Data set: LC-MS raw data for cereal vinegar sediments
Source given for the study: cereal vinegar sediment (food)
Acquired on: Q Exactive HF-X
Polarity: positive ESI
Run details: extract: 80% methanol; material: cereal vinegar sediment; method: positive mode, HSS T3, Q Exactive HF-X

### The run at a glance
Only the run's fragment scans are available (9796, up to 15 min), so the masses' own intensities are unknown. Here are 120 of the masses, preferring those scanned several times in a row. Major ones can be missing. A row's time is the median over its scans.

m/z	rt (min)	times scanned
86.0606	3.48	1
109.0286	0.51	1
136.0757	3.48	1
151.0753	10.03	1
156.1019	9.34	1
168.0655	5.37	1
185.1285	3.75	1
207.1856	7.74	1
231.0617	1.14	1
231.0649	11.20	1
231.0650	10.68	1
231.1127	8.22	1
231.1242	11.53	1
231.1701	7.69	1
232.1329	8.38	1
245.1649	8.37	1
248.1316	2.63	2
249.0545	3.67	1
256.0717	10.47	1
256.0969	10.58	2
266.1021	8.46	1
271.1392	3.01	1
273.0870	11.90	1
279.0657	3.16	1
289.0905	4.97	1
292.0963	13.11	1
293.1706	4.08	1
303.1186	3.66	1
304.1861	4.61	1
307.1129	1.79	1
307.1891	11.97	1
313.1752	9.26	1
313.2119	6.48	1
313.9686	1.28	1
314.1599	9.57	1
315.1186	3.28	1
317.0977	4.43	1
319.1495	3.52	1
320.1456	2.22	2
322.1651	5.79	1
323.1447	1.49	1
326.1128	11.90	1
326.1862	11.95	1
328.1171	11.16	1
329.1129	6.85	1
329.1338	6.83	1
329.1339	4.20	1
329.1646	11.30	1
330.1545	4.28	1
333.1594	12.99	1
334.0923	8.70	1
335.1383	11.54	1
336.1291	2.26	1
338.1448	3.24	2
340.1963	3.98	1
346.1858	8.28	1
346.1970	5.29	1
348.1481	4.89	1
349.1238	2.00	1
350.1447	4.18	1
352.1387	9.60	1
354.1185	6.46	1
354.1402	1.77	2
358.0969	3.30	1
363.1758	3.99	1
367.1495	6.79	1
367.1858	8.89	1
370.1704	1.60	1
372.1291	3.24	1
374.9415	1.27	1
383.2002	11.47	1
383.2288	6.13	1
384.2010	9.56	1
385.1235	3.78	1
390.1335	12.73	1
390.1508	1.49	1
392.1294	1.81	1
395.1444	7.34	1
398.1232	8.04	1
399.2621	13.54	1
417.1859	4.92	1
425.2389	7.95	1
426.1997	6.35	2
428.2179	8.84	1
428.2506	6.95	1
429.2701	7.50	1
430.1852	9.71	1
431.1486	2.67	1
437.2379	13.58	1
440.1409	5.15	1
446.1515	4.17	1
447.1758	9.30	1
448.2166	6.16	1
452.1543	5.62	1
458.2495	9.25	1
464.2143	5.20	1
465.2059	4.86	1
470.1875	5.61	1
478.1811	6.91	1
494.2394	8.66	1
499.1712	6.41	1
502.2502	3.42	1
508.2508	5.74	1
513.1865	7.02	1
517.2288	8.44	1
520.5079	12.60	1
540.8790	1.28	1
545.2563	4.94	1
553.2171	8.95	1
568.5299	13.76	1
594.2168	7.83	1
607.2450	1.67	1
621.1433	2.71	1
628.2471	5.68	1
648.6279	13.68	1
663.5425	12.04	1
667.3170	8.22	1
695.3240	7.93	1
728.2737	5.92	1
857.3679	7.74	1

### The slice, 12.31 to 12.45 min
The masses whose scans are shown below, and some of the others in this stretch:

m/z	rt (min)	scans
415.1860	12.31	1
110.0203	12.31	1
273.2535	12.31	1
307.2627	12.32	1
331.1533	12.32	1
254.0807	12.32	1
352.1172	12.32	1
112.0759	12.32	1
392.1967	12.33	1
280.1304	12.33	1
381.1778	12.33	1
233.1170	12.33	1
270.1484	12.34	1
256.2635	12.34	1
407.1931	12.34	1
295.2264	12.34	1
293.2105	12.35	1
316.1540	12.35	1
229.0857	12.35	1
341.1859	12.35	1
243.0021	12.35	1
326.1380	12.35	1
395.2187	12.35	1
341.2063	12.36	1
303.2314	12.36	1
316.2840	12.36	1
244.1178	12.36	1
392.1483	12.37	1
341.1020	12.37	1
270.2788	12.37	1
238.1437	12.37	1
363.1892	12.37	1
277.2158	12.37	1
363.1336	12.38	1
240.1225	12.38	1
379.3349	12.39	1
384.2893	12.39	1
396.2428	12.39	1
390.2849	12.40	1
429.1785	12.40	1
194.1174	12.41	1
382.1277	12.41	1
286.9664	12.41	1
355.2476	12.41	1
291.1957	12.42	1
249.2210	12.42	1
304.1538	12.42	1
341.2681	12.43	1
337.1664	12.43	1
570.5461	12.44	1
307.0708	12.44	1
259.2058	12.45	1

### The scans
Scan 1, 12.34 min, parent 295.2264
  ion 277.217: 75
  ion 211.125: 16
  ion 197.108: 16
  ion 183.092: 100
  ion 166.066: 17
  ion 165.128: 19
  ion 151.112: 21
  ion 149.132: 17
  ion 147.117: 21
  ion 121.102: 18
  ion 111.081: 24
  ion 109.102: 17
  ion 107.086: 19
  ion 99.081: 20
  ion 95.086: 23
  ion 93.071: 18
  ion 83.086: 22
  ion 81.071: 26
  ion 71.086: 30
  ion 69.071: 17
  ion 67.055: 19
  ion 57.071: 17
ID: Precursor loses H2O to 277.217. Low-mass fragments fit 165.128 C11H17O+, 147.117 C11H15+, 121.102 C9H13+, 111.081 C7H11O+, 109.102 C8H13+, 107.086 C8H11+, 99.081 C6H11O+, 95.086 C7H11+, 93.071 C7H9+, 83.086 C6H11+, 81.071 C6H9+, 71.086 C5H11+, 69.071 C5H9+, 67.055 C5H7+, 57.071 C4H9+.

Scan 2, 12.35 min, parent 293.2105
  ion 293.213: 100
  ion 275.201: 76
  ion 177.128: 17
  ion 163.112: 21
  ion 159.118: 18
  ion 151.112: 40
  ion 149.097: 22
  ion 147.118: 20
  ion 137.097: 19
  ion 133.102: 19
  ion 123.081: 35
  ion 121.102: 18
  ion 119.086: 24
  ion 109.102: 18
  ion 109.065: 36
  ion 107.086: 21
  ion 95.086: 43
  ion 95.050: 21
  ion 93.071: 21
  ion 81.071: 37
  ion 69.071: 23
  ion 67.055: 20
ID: Composition C18H29O3+; not identified further. (p = 0.99).
Peak formulas, by exact mass: 293.213 C18H29O3+ precursor; 275.201 C18H27O2+ loss of H2O; 177.128 C12H17O+; 163.112 C11H15O+; 159.118 C12H15+; 151.112 C10H15O+; 149.097 C10H13O+; 147.118 C11H15+; 137.097 C9H13O+; 133.102 C10H13+; 123.081 C8H11O+; 121.102 C9H13+; 119.086 C9H11+; 109.102 C8H13+; 109.065 C7H9O+; 107.086 C8H11+; 95.086 C7H11+; 95.050 C6H7O+; 93.071 C7H9+; 81.071 C6H9+; 69.071 C5H9+; 67.055 C5H7+

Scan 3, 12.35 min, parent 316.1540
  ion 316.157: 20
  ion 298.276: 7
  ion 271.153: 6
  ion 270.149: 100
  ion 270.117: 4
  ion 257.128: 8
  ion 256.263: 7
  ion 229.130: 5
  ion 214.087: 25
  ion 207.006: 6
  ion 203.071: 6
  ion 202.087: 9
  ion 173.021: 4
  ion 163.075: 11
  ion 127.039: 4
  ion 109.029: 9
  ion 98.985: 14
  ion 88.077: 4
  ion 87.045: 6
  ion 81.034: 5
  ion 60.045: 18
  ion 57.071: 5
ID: Composition C18H22NO4+; not identified further. (p = 1.00).
Peak formulas, by exact mass: 316.157 C18H22NO4+ precursor; 270.149 C17H20NO2+ loss of CH2O2; 214.087 C13H12NO2+; 203.071 C12H11O3+; 202.087 C12H12NO2+; 163.075 C10H11O2+; 109.029 C6H5O2+; 88.077 C4H10NO+; 87.045 C4H7O2+; 81.034 C5H5O+; 60.045 C2H6NO+; 57.071 C4H9+

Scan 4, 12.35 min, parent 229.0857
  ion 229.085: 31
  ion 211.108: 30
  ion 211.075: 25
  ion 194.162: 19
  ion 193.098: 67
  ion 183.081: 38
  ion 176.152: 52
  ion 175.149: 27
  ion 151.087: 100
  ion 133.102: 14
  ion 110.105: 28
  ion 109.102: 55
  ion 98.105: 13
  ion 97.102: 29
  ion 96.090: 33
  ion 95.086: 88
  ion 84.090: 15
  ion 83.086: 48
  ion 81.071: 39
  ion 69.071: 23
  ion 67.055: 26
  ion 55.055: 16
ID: C14H13O3+; most likely C14H12O3 as [M+H]+. No structure assigned.

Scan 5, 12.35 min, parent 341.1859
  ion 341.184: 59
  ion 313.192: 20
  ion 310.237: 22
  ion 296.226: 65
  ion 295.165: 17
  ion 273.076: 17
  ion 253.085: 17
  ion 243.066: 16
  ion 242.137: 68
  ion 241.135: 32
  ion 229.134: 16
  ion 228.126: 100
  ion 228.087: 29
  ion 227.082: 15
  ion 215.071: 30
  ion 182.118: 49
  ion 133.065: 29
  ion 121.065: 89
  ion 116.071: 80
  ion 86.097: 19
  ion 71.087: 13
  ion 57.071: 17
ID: Precursor loses CO to 313.192. Tentative formulas, best first: C20H25N2O3+, score 0.52. Top candidate: [M+H]+ of C20H24N2O3. If C20H25N2O3+: assigned ions: 313.192 C19H25N2O2+, 241.135 C15H17N2O+, 229.134 C14H17N2O+, 227.082 C13H11N2O2+, 215.071 C13H11O3+, 182.118 C10H16NO2+, 133.065 C9H9O+, 121.065 C8H9O+, 116.071 C5H10NO2+, 86.097 C5H12N+, 71.087 C5H11+, 57.071 C4H9+.

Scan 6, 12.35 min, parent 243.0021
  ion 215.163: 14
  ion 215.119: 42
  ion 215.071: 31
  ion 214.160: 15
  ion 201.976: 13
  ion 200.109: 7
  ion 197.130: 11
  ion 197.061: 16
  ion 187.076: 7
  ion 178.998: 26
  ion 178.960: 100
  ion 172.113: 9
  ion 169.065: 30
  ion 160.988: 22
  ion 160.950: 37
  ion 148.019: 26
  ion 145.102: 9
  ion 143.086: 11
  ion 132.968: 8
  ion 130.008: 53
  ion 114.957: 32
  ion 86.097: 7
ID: Unassigned.

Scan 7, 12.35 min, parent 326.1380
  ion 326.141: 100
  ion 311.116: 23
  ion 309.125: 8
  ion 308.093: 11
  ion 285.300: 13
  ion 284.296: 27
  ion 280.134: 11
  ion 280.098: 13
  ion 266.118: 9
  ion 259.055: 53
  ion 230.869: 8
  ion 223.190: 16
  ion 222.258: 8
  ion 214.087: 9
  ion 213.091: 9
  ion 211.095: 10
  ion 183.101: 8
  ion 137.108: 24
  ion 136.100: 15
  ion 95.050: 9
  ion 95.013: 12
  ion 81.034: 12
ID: Best ion formula, uncertain: C19H20NO4+. A better scan would help confirm this.

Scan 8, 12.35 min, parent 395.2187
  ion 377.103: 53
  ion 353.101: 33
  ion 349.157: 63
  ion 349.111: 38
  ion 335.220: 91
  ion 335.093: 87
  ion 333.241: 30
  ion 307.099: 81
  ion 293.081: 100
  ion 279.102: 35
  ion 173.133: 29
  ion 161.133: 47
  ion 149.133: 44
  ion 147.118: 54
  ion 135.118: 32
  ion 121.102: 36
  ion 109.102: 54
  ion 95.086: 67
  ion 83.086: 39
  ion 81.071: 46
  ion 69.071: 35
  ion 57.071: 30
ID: Low-mass fragments fit 173.133 C13H17+, 161.133 C12H17+, 149.133 C11H17+, 147.118 C11H15+, 135.118 C10H15+, 121.102 C9H13+, 109.102 C8H13+, 95.086 C7H11+, 83.086 C6H11+, 69.071 C5H9+.

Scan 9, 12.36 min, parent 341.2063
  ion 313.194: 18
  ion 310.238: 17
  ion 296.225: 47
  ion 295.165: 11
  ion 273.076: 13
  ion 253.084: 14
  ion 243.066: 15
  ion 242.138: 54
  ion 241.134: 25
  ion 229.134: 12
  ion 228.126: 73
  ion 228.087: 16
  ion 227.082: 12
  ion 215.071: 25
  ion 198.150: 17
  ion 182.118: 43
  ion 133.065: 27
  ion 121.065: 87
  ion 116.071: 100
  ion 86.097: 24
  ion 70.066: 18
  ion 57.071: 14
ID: Best ion formula, uncertain: C17H29N2O5+. Another ion of the same compound would help confirm this. (p = 0.61).
Peak formulas, by exact mass: 241.134 C15H17N2O+; 229.134 C14H17N2O+; 228.126 C14H16N2O+•; 228.087 C10H14NO5+; 198.150 C11H20NO2+; 182.118 C10H16NO2+; 133.065 C9H9O+; 121.065 C8H9O+; 116.071 C5H10NO2+; 86.097 C5H12N+; 70.066 C4H8N+; 57.071 C4H9+

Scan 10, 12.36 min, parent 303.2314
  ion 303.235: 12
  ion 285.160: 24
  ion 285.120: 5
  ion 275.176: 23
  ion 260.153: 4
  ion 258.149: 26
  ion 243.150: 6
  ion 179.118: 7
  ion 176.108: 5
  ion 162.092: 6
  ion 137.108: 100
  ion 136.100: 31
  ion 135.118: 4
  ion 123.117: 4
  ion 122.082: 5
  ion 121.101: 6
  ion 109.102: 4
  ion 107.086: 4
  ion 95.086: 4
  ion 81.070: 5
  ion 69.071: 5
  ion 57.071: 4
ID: Best ion formula, uncertain: C20H31O2+. A better scan would help confirm this. Some main peaks are unassigned, so the spectrum may be mixed.

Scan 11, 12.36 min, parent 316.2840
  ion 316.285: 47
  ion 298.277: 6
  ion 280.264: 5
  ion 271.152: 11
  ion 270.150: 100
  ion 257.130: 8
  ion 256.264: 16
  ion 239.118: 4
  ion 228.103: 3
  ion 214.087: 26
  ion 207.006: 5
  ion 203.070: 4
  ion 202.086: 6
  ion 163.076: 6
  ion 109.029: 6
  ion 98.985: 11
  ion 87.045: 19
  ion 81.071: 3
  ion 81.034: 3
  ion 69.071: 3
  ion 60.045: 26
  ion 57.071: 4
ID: Best ion formula, uncertain: C18H38NO3+. The call may need more than this one scan. Some main peaks are unassigned, so the spectrum may be mixed.

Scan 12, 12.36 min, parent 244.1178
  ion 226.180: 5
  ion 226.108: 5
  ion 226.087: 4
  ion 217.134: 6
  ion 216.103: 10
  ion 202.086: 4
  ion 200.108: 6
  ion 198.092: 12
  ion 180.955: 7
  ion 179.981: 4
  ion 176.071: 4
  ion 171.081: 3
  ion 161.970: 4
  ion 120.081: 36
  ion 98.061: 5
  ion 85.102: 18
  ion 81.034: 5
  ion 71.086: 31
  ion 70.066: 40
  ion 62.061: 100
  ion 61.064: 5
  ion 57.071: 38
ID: C11H18NO5+; most likely C11H17NO5 as [M+H]+. No structure assigned. (p = 0.70).
Peak formulas, by exact mass: 226.108 C11H16NO4+ loss of H2O; 176.071 C10H10NO2+; 120.081 C8H10N+; 98.061 C5H8NO+; 85.102 C6H13+; 81.034 C5H5O+; 71.086 C5H11+; 70.066 C4H8N+; 62.061 C2H8NO+; 57.071 C4H9+

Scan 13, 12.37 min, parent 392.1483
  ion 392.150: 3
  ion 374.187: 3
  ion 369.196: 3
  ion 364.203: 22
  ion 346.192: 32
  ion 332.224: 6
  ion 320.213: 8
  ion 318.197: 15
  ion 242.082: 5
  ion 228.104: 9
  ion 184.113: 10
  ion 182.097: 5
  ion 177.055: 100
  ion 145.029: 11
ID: C23H22NO5+; most likely C23H21NO5 as [M+H]+. No structure assigned. (p = 0.74).
Peak formulas, by exact mass: 392.150 C23H22NO5+ precursor; 242.082 C14H12NO3+; 228.104 C14H14NO2+; 184.113 C13H14N+; 182.097 C13H12N+; 177.055 C10H9O3+; 145.029 C9H5O2+

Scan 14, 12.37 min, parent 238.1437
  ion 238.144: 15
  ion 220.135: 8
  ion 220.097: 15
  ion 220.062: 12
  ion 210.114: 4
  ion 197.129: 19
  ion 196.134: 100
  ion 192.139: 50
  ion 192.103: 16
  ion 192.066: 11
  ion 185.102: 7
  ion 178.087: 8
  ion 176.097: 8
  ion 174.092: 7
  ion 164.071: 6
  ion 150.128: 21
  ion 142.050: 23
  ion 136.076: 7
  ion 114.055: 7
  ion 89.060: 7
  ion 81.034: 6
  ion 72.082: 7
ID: Composition C13H20NO3+; not identified further. (p = 0.99).
Peak formulas, by exact mass: 238.144 C13H20NO3+ precursor; 220.135 C13H18NO2+ loss of H2O; 210.114 C11H16NO3+ loss of C2H4; 196.134 C11H18NO2+ loss of C2H2O; 192.139 C12H18NO+ loss of CH2O2; 192.103 C11H14NO2+ loss of C2H6O; 178.087 C10H12NO2+ loss of C3H8O; 174.092 C11H12NO+; 164.071 C9H10NO2+ loss of C4H10O; 150.128 C10H16N+ loss of C3H4O3; 142.050 C6H8NO3+ loss of C7H12; 136.076 C8H10NO+; 114.055 C5H8NO2+; 81.034 C5H5O+; 72.082 C4H10N+

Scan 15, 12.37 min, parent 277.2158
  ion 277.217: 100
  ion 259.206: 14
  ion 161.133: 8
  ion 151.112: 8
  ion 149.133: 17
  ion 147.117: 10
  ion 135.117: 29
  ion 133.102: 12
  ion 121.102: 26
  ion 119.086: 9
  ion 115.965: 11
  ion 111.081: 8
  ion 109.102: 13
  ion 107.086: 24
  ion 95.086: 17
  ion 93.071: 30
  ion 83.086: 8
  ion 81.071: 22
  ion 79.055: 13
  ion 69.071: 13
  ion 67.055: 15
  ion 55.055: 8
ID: Composition C18H29O2+; not identified further. (p = 1.00).
Peak formulas, by exact mass: 277.217 C18H29O2+ precursor; 259.206 C18H27O+ loss of H2O; 161.133 C12H17+; 151.112 C10H15O+; 149.133 C11H17+; 147.117 C11H15+; 135.117 C10H15+; 133.102 C10H13+; 121.102 C9H13+; 119.086 C9H11+; 111.081 C7H11O+; 109.102 C8H13+; 107.086 C8H11+; 95.086 C7H11+; 93.071 C7H9+; 83.086 C6H11+; 81.071 C6H9+; 79.055 C6H7+; 69.071 C5H9+; 67.055 C5H7+; 55.055 C4H7+

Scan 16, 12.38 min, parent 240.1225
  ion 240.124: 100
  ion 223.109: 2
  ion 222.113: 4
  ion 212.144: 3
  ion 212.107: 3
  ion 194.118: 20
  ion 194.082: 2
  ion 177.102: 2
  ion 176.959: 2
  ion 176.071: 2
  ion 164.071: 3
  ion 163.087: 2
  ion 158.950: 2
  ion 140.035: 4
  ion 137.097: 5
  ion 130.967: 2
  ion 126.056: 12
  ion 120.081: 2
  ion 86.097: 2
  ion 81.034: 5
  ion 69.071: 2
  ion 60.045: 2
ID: C12H18NO4+; most likely C12H17NO4 as [M+H]+. No structure assigned. (p = 0.83).
Peak formulas, by exact mass: 240.124 C12H18NO4+ precursor; 222.113 C12H16NO3+ loss of H2O; 194.118 C11H16NO2+ loss of CH2O2; 194.082 C10H12NO3+ loss of C2H6O; 176.071 C10H10NO2+; 164.071 C9H10NO2+ loss of C3H8O2; 140.035 C6H6NO3+; 137.097 C9H13O+; 126.056 C6H8NO2+; 120.081 C8H10N+; 86.097 C5H12N+; 81.034 C5H5O+; 69.071 C5H9+; 60.045 C2H6NO+

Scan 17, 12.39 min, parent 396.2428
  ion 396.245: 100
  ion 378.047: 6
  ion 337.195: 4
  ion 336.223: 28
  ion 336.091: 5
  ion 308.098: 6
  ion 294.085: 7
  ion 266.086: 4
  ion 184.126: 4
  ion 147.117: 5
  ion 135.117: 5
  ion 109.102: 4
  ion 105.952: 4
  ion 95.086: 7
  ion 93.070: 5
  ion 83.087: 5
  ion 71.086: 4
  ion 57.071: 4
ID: Precursor loses C2H4O2 to 336.223. Low-mass fragments fit 135.117 C10H15+, 109.102 C8H13+, 95.086 C7H11+, 93.070 C7H9+, 71.086 C5H11+, 57.071 C4H9+.

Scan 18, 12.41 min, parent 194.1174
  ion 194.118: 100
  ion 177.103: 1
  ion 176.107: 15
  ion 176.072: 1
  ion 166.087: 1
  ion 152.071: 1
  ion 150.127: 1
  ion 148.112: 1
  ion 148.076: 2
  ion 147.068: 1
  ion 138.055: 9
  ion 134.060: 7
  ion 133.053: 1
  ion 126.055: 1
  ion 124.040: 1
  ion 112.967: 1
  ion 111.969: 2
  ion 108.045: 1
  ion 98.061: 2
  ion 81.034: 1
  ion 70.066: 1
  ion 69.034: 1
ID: Composition C11H16NO2+; not identified further. (p = 1.00).
Peak formulas, by exact mass: 194.118 C11H16NO2+ precursor; 176.107 C11H14NO+ loss of H2O; 166.087 C9H12NO2+ loss of C2H4; 152.071 C8H10NO2+ loss of C3H6; 148.112 C10H14N+ loss of CH2O2; 148.076 C9H10NO+ loss of C2H6O; 138.055 C7H8NO2+ loss of C4H8; 134.060 C8H8NO+ loss of C3H8O; 126.055 C6H8NO2+ loss of C5H8; 124.040 C6H6NO2+ loss of C5H10; 108.045 C6H6NO+ loss of C5H10O; 98.061 C5H8NO+ loss of C6H8O; 81.034 C5H5O+; 70.066 C4H8N+

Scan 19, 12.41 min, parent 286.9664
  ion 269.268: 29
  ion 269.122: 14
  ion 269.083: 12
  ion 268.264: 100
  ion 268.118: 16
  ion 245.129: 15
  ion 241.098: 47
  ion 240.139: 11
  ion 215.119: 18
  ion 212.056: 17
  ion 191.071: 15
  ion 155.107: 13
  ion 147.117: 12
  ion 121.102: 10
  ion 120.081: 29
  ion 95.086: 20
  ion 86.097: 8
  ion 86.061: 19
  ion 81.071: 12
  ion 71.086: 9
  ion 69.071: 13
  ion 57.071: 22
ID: Low-mass fragments fit 86.097 C5H12N+, 86.061 C4H8NO+, 81.071 C6H9+, 71.086 C5H11+, 69.071 C5H9+, 57.071 C4H9+.

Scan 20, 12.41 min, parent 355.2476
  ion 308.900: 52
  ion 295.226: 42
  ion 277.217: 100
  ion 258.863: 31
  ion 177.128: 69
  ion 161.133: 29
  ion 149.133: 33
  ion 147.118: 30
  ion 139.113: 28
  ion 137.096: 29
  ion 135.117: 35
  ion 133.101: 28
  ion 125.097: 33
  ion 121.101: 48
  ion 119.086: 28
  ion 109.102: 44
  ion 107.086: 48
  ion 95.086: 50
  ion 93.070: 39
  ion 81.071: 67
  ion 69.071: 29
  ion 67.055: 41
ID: C20H35O5+; most likely C20H34O5 as [M+H]+. No structure assigned. (p = 0.77).
Peak formulas, by exact mass: 277.217 C18H29O2+ loss of C2H6O3; 177.128 C12H17O+; 161.133 C12H17+; 149.133 C11H17+; 147.118 C11H15+; 139.113 C9H15O+; 137.096 C9H13O+; 135.117 C10H15+; 133.101 C10H13+; 125.097 C8H13O+; 121.101 C9H13+; 119.086 C9H11+; 109.102 C8H13+; 107.086 C8H11+; 95.086 C7H11+; 93.070 C7H9+; 81.071 C6H9+; 69.071 C5H9+; 67.055 C5H7+

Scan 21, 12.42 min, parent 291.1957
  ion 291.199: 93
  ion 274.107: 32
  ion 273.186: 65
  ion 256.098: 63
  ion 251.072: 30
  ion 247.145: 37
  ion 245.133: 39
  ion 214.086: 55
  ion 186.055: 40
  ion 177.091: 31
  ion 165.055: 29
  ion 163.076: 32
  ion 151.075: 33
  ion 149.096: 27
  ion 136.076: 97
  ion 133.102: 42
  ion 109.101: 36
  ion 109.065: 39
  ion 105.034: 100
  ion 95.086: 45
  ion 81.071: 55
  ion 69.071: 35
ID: Composition C18H27O3+; not identified further. (p = 1.00).
Peak formulas, by exact mass: 291.199 C18H27O3+ precursor; 273.186 C18H25O2+ loss of H2O; 177.091 C11H13O2+; 165.055 C9H9O3+; 163.076 C10H11O2+; 151.075 C9H11O2+; 149.096 C10H13O+; 133.102 C10H13+; 109.101 C8H13+; 109.065 C7H9O+; 105.034 C7H5O+; 95.086 C7H11+; 81.071 C6H9+; 69.071 C5H9+

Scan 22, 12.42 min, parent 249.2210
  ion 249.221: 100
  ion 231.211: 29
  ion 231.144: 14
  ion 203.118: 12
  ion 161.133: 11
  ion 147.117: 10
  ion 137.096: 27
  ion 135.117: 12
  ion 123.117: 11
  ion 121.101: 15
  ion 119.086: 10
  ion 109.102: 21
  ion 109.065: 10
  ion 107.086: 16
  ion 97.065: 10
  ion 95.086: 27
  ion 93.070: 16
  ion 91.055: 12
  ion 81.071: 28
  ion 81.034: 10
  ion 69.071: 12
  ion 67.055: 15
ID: Composition C17H29O+; not identified further. (p = 0.99).
Peak formulas, by exact mass: 249.221 C17H29O+ precursor; 231.211 C17H27+ loss of H2O; 161.133 C12H17+ loss of C5H12O; 147.117 C11H15+; 137.096 C9H13O+; 135.117 C10H15+; 123.117 C9H15+; 121.101 C9H13+; 119.086 C9H11+; 109.102 C8H13+; 109.065 C7H9O+; 107.086 C8H11+; 97.065 C6H9O+; 95.086 C7H11+; 93.070 C7H9+; 91.055 C7H7+; 81.071 C6H9+; 81.034 C5H5O+; 69.071 C5H9+; 67.055 C5H7+

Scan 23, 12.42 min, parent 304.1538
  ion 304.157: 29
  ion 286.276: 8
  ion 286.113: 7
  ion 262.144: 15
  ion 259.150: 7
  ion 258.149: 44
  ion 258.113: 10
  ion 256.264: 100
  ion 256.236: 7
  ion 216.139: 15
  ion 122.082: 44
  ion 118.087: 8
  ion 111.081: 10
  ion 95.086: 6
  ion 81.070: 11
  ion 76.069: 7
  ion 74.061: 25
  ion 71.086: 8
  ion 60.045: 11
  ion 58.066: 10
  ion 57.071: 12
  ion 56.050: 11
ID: Best ion formula, uncertain: C17H22NO4+.

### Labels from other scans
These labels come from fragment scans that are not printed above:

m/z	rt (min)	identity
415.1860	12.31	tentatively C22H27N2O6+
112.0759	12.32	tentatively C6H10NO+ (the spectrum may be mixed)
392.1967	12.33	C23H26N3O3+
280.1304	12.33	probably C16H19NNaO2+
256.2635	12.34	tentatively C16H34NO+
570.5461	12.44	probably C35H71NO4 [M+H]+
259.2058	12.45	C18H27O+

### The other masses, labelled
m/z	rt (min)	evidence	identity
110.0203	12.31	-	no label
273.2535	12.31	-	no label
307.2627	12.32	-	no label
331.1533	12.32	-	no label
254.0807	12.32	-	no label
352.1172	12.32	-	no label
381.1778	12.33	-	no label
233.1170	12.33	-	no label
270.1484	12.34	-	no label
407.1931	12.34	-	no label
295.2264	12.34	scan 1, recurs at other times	no label (perhaps background, or a peak's tail)
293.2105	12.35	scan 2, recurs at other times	C18H29O3+ (perhaps background, or a peak's tail)
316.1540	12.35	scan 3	C18H22NO4+
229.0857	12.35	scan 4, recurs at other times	probably C14H12O3 [M+H]+ (perhaps background, or a peak's tail)
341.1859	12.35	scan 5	no label
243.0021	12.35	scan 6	no label
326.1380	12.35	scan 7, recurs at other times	tentatively C19H20NO4+ (perhaps background, or a peak's tail)
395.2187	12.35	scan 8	no label
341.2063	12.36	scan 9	tentatively C17H29N2O5+
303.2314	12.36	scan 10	tentatively C20H31O2+ (the spectrum may be mixed)
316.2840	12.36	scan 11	tentatively C18H38NO3+ (the spectrum may be mixed)
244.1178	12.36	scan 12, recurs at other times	probably C11H17NO5 [M+H]+ (perhaps background, or a peak's tail)
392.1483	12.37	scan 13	probably C23H21NO5 [M+H]+
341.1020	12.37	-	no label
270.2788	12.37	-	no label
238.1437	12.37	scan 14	C13H20NO3+
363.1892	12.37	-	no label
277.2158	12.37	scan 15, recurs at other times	C18H29O2+ (perhaps background, or a peak's tail)
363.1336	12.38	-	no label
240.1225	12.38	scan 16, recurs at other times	probably C12H17NO4 [M+H]+ (perhaps background, or a peak's tail)
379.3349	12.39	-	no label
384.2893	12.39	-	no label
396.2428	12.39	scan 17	no label
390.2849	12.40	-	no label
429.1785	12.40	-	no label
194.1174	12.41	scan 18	C11H16NO2+
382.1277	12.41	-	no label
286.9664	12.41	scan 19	no label
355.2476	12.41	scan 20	probably C20H34O5 [M+H]+
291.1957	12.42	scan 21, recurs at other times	C18H27O3+ (perhaps background, or a peak's tail)
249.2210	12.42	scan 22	C17H29O+
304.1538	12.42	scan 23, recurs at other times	tentatively C17H22NO4+ (perhaps background, or a peak's tail)
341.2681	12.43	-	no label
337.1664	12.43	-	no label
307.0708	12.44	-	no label